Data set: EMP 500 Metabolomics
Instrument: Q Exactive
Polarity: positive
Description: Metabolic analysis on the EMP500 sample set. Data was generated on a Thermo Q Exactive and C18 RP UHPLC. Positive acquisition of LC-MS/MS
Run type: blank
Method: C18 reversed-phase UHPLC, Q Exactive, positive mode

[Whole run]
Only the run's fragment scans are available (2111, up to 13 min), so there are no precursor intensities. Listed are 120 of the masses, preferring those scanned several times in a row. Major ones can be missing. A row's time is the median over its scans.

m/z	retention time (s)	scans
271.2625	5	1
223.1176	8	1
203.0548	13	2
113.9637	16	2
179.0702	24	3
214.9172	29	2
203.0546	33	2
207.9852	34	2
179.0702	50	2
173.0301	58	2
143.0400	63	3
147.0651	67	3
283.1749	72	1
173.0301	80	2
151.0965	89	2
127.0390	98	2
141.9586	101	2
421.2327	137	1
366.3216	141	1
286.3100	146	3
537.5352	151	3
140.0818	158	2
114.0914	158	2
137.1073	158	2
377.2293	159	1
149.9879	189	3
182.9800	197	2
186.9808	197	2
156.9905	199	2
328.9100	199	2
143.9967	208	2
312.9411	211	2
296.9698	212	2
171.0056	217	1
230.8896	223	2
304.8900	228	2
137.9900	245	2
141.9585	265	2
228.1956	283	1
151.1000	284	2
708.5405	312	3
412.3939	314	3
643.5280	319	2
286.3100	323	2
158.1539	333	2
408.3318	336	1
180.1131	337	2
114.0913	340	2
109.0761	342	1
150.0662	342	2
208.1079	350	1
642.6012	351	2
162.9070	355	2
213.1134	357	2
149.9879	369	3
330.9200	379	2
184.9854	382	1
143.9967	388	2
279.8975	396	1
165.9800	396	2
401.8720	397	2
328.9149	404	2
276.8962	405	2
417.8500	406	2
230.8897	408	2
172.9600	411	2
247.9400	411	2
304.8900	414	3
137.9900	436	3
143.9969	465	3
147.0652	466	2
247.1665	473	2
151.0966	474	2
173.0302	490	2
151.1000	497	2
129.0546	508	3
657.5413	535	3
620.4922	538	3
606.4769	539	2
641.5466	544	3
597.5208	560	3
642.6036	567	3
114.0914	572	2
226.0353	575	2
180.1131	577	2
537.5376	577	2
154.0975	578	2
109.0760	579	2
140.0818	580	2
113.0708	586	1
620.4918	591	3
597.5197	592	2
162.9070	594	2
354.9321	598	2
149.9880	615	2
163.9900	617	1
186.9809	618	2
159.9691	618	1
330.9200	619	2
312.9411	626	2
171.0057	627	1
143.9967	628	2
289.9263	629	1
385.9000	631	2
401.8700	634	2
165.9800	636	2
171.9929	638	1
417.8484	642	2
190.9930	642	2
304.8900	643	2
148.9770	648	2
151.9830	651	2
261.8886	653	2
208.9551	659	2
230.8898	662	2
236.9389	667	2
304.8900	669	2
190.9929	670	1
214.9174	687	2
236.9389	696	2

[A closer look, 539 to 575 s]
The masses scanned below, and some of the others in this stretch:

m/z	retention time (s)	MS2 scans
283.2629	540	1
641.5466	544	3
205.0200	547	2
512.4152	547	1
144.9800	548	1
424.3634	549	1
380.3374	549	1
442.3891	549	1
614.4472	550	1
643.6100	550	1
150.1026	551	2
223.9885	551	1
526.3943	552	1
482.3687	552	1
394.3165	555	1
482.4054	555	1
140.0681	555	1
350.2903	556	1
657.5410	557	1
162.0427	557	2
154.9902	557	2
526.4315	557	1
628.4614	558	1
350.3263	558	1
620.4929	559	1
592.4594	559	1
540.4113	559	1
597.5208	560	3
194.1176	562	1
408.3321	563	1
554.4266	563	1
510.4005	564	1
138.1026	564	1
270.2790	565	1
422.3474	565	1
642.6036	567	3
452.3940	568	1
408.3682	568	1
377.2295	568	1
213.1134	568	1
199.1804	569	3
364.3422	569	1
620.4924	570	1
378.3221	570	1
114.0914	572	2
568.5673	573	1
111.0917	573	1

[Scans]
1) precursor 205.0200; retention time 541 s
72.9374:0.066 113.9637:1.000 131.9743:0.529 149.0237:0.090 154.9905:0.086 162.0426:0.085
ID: Reads as inorganic or metal-containing ion. Estimated probability 0.80.

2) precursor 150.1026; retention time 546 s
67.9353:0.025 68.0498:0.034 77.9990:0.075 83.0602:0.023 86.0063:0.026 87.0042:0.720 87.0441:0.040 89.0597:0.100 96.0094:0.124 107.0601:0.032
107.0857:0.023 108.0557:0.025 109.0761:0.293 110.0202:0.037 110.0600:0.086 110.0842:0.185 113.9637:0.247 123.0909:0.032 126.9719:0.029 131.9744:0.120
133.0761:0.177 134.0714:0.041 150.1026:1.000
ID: Ion formula C8H12N3+; adduct and structure open. This scan alone may not settle the call.

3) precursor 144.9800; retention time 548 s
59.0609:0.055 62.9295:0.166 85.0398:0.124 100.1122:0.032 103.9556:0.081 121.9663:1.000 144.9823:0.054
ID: Not annotated.

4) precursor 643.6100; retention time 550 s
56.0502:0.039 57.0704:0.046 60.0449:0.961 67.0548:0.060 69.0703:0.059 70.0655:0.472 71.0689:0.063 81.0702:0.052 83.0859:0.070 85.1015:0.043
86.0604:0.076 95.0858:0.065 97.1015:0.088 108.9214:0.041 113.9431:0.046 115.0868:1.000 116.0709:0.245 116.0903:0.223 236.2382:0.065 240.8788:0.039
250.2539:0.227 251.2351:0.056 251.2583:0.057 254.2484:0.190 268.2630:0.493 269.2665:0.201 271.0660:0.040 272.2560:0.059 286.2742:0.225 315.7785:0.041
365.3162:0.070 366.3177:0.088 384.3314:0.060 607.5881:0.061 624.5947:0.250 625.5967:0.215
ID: Small ions: 116.0709 C5H10NO2+, 115.0868 C5H11N2O+, 97.1015 C7H13+, 95.0858 C7H11+, 86.0604 C4H8NO+, 83.0859 C6H11+, 81.0702 C6H9+, 70.0655 C4H8N+, 69.0703 C5H9+, 67.0548 C5H7+, 60.0449 C2H6NO+.

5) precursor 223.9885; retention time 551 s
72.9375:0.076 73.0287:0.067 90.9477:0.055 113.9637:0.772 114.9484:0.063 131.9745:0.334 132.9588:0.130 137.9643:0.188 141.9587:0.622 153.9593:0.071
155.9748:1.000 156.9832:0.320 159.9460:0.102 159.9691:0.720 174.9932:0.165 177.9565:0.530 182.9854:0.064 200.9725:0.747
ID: Reads as inorganic or metal-containing ion. Estimated probability 0.80.

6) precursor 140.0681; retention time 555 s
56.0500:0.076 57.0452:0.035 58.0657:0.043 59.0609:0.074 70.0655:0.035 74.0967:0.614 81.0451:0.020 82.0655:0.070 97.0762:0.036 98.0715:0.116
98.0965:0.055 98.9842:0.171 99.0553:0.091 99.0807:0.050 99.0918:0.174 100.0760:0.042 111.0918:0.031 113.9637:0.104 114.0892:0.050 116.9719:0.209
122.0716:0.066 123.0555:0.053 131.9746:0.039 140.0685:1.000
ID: Small ions: 100.0760 C5H10NO+, 99.0553 C4H7N2O+, 98.0715 C4H8N3+, 70.0655 C4H8N+, 58.0657 C3H8N+, 56.0500 C3H6N+.

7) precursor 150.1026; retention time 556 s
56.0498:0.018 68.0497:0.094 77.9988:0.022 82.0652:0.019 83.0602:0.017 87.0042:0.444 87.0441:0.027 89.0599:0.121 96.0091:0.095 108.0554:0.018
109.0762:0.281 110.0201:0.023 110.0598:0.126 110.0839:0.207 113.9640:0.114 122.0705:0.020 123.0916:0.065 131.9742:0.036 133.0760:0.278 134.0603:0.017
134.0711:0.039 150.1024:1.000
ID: Ion formula C8H12N3+; adduct and structure open. Estimated probability 0.98.
Assigned peaks:
  150.1024 = precursor
  134.0711 = C7H8N3+ (loss of CH4)
  133.0760 = C8H9N2+ (loss of NH3)
  123.0916 = C7H11N2+ (loss of HCN)
  122.0705 = C6H8N3+ (loss of C2H4)
  109.0762 = C6H9N2+ (loss of C2H3N)
  108.0554 = C5H6N3+ (loss of C3H6)
  82.0652 = C5H8N+ (loss of C3H4N2)
  68.0497 = C4H6N+ (loss of C4H6N2)

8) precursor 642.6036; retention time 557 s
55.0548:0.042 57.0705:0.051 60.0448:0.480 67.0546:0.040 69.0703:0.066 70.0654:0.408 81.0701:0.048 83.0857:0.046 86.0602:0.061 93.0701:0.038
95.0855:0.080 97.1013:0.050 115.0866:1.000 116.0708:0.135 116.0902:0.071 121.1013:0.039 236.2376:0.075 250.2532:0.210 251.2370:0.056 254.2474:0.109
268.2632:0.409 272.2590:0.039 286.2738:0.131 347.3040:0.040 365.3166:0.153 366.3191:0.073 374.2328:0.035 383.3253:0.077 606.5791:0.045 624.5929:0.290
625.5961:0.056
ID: Tentative composition C39H80NO5+. This scan alone may not settle the call. Estimated probability 0.88.
Assigned peaks:
  624.5929 = C39H78NO4+ (loss of H2O)
  286.2738 = C17H36NO2+
  268.2632 = C17H34NO+
  254.2474 = C16H32NO+
  251.2370 = C17H31O+
  250.2532 = C17H32N+
  236.2376 = C16H30N+
  116.0708 = C5H10NO2+
  97.1013 = C7H13+
  95.0855 = C7H11+
  86.0602 = C4H8NO+
  83.0857 = C6H11+
  81.0701 = C6H9+
  70.0654 = C4H8N+
  69.0703 = C5H9+
  60.0448 = C2H6NO+
  57.0705 = C4H9+
  55.0548 = C4H7+

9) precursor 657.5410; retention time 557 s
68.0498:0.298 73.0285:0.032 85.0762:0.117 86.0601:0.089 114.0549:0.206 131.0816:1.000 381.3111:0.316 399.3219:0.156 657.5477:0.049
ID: Ranked ion formulas (unconfirmed): C37H73N2O7+, score 0.55. Under C37H73N2O7+: fragments: 399.3219 C22H43N2O4+, 381.3111 C22H41N2O3+, 131.0816 C5H11N2O2+, 114.0549 C5H8NO2+, 86.0601 C4H8NO+, 85.0762 C4H9N2+, 68.0498 C4H6N+.

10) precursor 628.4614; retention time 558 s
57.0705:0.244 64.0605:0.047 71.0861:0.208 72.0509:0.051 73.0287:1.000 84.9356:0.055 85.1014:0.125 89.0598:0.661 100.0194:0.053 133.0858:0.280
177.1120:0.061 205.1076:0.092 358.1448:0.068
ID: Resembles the [M+NH4]+ spectrum of Polidocanol (CCCCCCCCCCCCOCCOCCOCCOCCOCCOCCOCCOCCOCCO, m/z 600.4681); the precursor differs by +CO. So [M+NH4]+ of C31H62O11. The link is tentative.
Assigned peaks:
  205.1076 = C9H17O5+
  177.1120 = C8H17O4+
  133.0858 = C6H13O3+
  89.0598 = C4H9O2+
  85.1014 = C6H13+
  73.0287 = C3H5O2+
  71.0861 = C5H11+
  57.0705 = C4H9+

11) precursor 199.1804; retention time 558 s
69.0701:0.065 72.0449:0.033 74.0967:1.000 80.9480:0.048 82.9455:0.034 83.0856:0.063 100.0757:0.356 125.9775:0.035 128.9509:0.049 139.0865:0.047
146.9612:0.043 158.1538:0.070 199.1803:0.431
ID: Likely formula C11H22N2O ([M+H]+, ion C11H23N2O+). Estimated probability 0.82.
Assigned peaks:
  199.1803 = precursor
  158.1538 = C9H20NO+ (loss of C2H3N)
  100.0757 = C5H10NO+ (loss of C6H13N)
  83.0856 = C6H11+
  74.0967 = C4H12N+
  69.0701 = C5H9+
Structure candidates for C11H22N2O [M+H]+, most likely first:
  19% 3-cyclohexyl-1,1-diethylurea, CCN(CC)C(=O)NC1CCCCC1
  81% not listed

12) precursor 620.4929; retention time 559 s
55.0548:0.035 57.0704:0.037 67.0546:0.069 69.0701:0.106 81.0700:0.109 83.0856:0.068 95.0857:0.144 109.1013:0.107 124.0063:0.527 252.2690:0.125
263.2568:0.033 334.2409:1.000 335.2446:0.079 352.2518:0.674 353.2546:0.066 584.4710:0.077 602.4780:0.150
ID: Tentatively Sulfobacin A, CC(C)CCCCCCCCCCCC(O)CC(=O)NC(CS(=O)(=O)O)C(O)CCCCCCCCCCCC(C)C or a related isomer (C34H69NO6S, [M+H]+). Estimated probability 0.51. Class: Fatty Acyls.
Assigned peaks:
  584.4710 = C34H66NO4S+ (loss of 2 H2O)
  352.2518 = C17H38NO4S+
  334.2409 = C17H36NO3S+
  252.2690 = C17H34N+
  124.0063 = C2H6NO3S+
  109.1013 = C8H13+
  95.0857 = C7H11+
  83.0856 = C6H11+
  81.0700 = C6H9+
  69.0701 = C5H9+
  67.0546 = C5H7+
Structure candidates for C34H69NO6S [M+H]+, most likely first:
  37% Sulfobacin A, CC(C)CCCCCCCCCCCC(O)CC(=O)NC(CS(=O)(=O)O)C(O)CCCCCCCCCCCC(C)C
  9% CCCCCCCCCCCCCCCC(O)C(=O)NC(CS(=O)(=O)O)C(O)CCCCCCCCCCCCCC
  54% not listed

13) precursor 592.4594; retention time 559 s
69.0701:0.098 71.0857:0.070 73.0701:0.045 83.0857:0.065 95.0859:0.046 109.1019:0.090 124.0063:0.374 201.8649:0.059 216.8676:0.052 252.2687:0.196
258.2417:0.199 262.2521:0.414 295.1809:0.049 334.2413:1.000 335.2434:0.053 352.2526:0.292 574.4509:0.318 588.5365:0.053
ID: Tentatively CC(C)CCCCCCCCCCCC(O)C(CS(=O)(=O)O)NC(=O)C(O)CCCCCCCCCCC(C)C or a related isomer (C32H65NO6S, [M+H]+). Estimated probability 0.51. Class: Fatty Acyls.
Assigned peaks:
  574.4509 = C32H64NO5S+ (loss of H2O)
  352.2526 = C17H38NO4S+
  334.2413 = C17H36NO3S+
  262.2521 = C18H32N+
  252.2687 = C17H34N+
  124.0063 = C2H6NO3S+
  109.1019 = C8H13+
  95.0859 = C7H11+
  83.0857 = C6H11+
  71.0857 = C5H11+
  69.0701 = C5H9+
Structure candidates for C32H65NO6S [M+H]+, most likely first:
  35% CC(C)CCCCCCCCCCCC(O)C(CS(=O)(=O)O)NC(=O)C(O)CCCCCCCCCCC(C)C
  12% CCCCCCCCCCCCCCC(O)C(CS(=O)(=O)O)NC(=O)C(O)CCCCCCCCCCCCC
  53% not listed

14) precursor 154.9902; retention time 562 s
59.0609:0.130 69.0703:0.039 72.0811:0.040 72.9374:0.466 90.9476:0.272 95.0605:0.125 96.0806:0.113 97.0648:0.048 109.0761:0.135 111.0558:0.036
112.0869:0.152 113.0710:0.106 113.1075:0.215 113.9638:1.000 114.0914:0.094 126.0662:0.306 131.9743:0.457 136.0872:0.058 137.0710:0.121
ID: Probably not a sample metabolite as such: iron adduct ion, FeC4H7N2O+. Estimated probability 0.93.

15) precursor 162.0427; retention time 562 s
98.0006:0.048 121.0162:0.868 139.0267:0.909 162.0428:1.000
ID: Probably not a sample metabolite as such: calcium adduct ion, CaC2H10N4O2+. Estimated probability 0.67.

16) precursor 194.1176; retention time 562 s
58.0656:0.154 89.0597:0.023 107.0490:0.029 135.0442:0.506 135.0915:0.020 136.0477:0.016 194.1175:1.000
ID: Tentatively (4-carboxyphenyl)methyl-trimethylazanium, C[N+](C)(C)Cc1ccc(C(=O)O)cc1 (C11H16NO2, [M]+). Estimated probability 0.57.
Assigned peaks:
  194.1175 = precursor
  135.0442 = C8H7O2+ (loss of C3H9N)
  107.0490 = C7H7O+ (loss of C4H9NO)
  58.0656 = C3H8N+
Structure candidates for C11H16NO2 [M]+, most likely first:
  57% (4-carboxyphenyl)methyl-trimethylazanium, C[N+](C)(C)Cc1ccc(C(=O)O)cc1
  6% (3-carboxyphenyl)methyl-trimethylazanium, C[N+](C)(C)Cc1cccc(C(=O)O)c1
  37% not listed

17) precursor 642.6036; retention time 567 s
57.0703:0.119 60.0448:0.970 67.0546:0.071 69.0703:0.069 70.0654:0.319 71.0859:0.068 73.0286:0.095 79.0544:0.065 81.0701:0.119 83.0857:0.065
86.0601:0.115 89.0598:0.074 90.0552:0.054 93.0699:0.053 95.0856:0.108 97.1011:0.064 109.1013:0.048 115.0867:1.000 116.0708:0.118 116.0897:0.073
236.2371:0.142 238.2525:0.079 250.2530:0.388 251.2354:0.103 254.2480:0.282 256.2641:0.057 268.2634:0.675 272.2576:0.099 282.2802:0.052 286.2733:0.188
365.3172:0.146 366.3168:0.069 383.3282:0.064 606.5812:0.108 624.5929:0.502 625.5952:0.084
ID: Ion formula C39H80NO5+; adduct and structure open. Estimated probability 1.00. Class: Sphingolipids.
Assigned peaks:
  624.5929 = C39H78NO4+ (loss of H2O)
  606.5812 = C39H76NO3+ (loss of 2 H2O)
  286.2733 = C17H36NO2+
  282.2802 = C18H36NO+
  272.2576 = C16H34NO2+
  268.2634 = C17H34NO+
  256.2641 = C16H34NO+
  254.2480 = C16H32NO+
  250.2530 = C17H32N+
  238.2525 = C16H32N+
  236.2371 = C16H30N+
  116.0708 = C5H10NO2+
  109.1013 = C8H13+
  97.1011 = C7H13+
  95.0856 = C7H11+
  93.0699 = C7H9+
  90.0552 = C3H8NO2+
  86.0601 = C4H8NO+
  83.0857 = C6H11+
  81.0701 = C6H9+
  79.0544 = C6H7+
  73.0286 = C3H5O2+
  71.0859 = C5H11+
  70.0654 = C4H8N+
  69.0703 = C5H9+
  67.0546 = C5H7+
  60.0448 = C2H6NO+
  57.0703 = C4H9+

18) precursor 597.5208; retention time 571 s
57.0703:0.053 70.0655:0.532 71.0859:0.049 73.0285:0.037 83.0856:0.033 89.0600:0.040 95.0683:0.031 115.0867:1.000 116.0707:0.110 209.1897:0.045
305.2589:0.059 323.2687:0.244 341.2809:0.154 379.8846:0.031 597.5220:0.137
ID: Likely formula C35H68N2O5 ([M+H]+, ion C35H69N2O5+). Estimated probability 0.97. Class: Carboxylic acids and derivatives.
Assigned peaks:
  597.5220 = precursor
  341.2809 = C19H37N2O3+
  323.2687 = C19H35N2O2+
  305.2589 = C19H33N2O+
  209.1897 = C14H25O+
  116.0707 = C5H10NO2+
  115.0867 = C5H11N2O+
  71.0859 = C5H11+
  70.0655 = C4H8N+
  57.0703 = C4H9+
Structure candidates for C35H68N2O5 [M+H]+, most likely first:
  17% CCCCCCCCCCCCCCCC(=O)OC(CCCCCCCCCCC)CC(=O)NC(CCCN)C(=O)O (in silico)
  13% CCCCCCCCCCCCCCCC(=O)OC(CCCCCC)CCCCCCC(=O)NC(CCCN)C(=O)O
  70% not listed

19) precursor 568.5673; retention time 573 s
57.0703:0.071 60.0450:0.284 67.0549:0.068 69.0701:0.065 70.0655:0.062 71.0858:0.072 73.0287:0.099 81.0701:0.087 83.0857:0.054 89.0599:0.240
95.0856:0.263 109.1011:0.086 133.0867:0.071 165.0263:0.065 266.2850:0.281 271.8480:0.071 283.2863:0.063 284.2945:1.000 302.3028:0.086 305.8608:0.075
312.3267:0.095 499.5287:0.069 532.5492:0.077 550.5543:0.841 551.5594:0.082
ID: [M+H]+ of C36H73NO3. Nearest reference: Cer 36:0;O2; the fit is partial. (ceramide).
Assigned peaks:
  550.5543 = C36H72NO2+ (loss of H2O)
  284.2945 = C18H38NO+
  266.2850 = C18H36N+
  109.1011 = C8H13+
  95.0856 = C7H11+

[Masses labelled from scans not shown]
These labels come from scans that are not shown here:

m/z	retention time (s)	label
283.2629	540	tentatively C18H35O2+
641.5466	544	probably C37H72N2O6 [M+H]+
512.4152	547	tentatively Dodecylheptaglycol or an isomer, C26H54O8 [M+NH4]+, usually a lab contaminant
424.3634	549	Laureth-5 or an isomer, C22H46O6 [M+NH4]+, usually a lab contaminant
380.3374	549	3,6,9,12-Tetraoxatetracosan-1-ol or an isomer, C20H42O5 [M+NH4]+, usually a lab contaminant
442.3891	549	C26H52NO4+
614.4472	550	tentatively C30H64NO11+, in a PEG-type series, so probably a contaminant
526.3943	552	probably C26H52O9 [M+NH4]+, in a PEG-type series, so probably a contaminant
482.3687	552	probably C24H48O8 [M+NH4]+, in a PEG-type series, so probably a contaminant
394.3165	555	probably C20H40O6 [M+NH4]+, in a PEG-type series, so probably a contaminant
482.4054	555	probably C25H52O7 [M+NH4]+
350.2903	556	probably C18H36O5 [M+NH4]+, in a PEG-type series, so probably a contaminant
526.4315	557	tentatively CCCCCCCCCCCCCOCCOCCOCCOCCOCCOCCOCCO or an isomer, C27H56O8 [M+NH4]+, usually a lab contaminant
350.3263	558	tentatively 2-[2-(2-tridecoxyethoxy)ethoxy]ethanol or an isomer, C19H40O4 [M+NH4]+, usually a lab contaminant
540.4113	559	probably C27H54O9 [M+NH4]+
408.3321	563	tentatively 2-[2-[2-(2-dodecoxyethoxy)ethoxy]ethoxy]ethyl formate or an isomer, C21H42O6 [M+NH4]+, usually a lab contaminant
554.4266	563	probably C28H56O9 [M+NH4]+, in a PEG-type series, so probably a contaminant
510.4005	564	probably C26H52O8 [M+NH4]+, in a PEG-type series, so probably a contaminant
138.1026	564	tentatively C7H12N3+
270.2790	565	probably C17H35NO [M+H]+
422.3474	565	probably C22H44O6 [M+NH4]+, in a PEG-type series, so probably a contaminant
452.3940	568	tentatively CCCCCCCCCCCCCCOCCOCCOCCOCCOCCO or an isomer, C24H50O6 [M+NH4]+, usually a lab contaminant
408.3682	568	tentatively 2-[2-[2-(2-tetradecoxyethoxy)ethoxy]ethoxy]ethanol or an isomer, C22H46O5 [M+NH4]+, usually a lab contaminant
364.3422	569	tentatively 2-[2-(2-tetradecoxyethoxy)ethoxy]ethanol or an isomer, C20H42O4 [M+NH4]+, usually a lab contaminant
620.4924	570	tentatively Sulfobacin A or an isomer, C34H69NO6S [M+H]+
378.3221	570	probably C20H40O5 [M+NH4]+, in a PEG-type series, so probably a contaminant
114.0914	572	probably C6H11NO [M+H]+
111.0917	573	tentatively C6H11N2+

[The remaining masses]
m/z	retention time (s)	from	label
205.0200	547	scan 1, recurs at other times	probably an inorganic or metal-containing ion (perhaps background, or a peak's tail)
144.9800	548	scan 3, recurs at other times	no label (perhaps background, or a peak's tail)
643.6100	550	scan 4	no label
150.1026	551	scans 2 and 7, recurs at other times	probably C8H12N3+ (perhaps background, or a peak's tail)
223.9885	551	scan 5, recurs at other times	probably an inorganic or metal-containing ion (perhaps background, or a peak's tail)
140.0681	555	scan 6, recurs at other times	no label (perhaps background, or a peak's tail)
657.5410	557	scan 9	no label
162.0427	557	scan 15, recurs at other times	probably a calcium adduct ion (perhaps background, or a peak's tail)
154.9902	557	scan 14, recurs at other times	probably an iron adduct ion (perhaps background, or a peak's tail)
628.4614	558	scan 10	probably C31H62O11 [M+NH4]+
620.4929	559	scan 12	tentatively Sulfobacin A or an isomer, C34H69NO6S [M+H]+
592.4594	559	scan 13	tentatively CC(C)CCCCCCCCCCCC(O)C(CS(=O)(=O)O)NC(=O)C(O)CCCCCCCCCCC(C)C or an isomer, C32H65NO6S [M+H]+
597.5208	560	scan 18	probably C35H68N2O5 [M+H]+
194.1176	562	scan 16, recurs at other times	tentatively (4-carboxyphenyl)methyl-trimethylazanium, C11H16NO2 [M]+, usually a lab contaminant (perhaps background, or a peak's tail)
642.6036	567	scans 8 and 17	tentatively C39H80NO5+
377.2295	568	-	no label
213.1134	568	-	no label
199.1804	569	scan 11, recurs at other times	probably C11H22N2O [M+H]+ (perhaps background, or a peak's tail)
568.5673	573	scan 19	tentatively Cer 36:0;O2 or an isomer, C36H73NO3 [M+H]+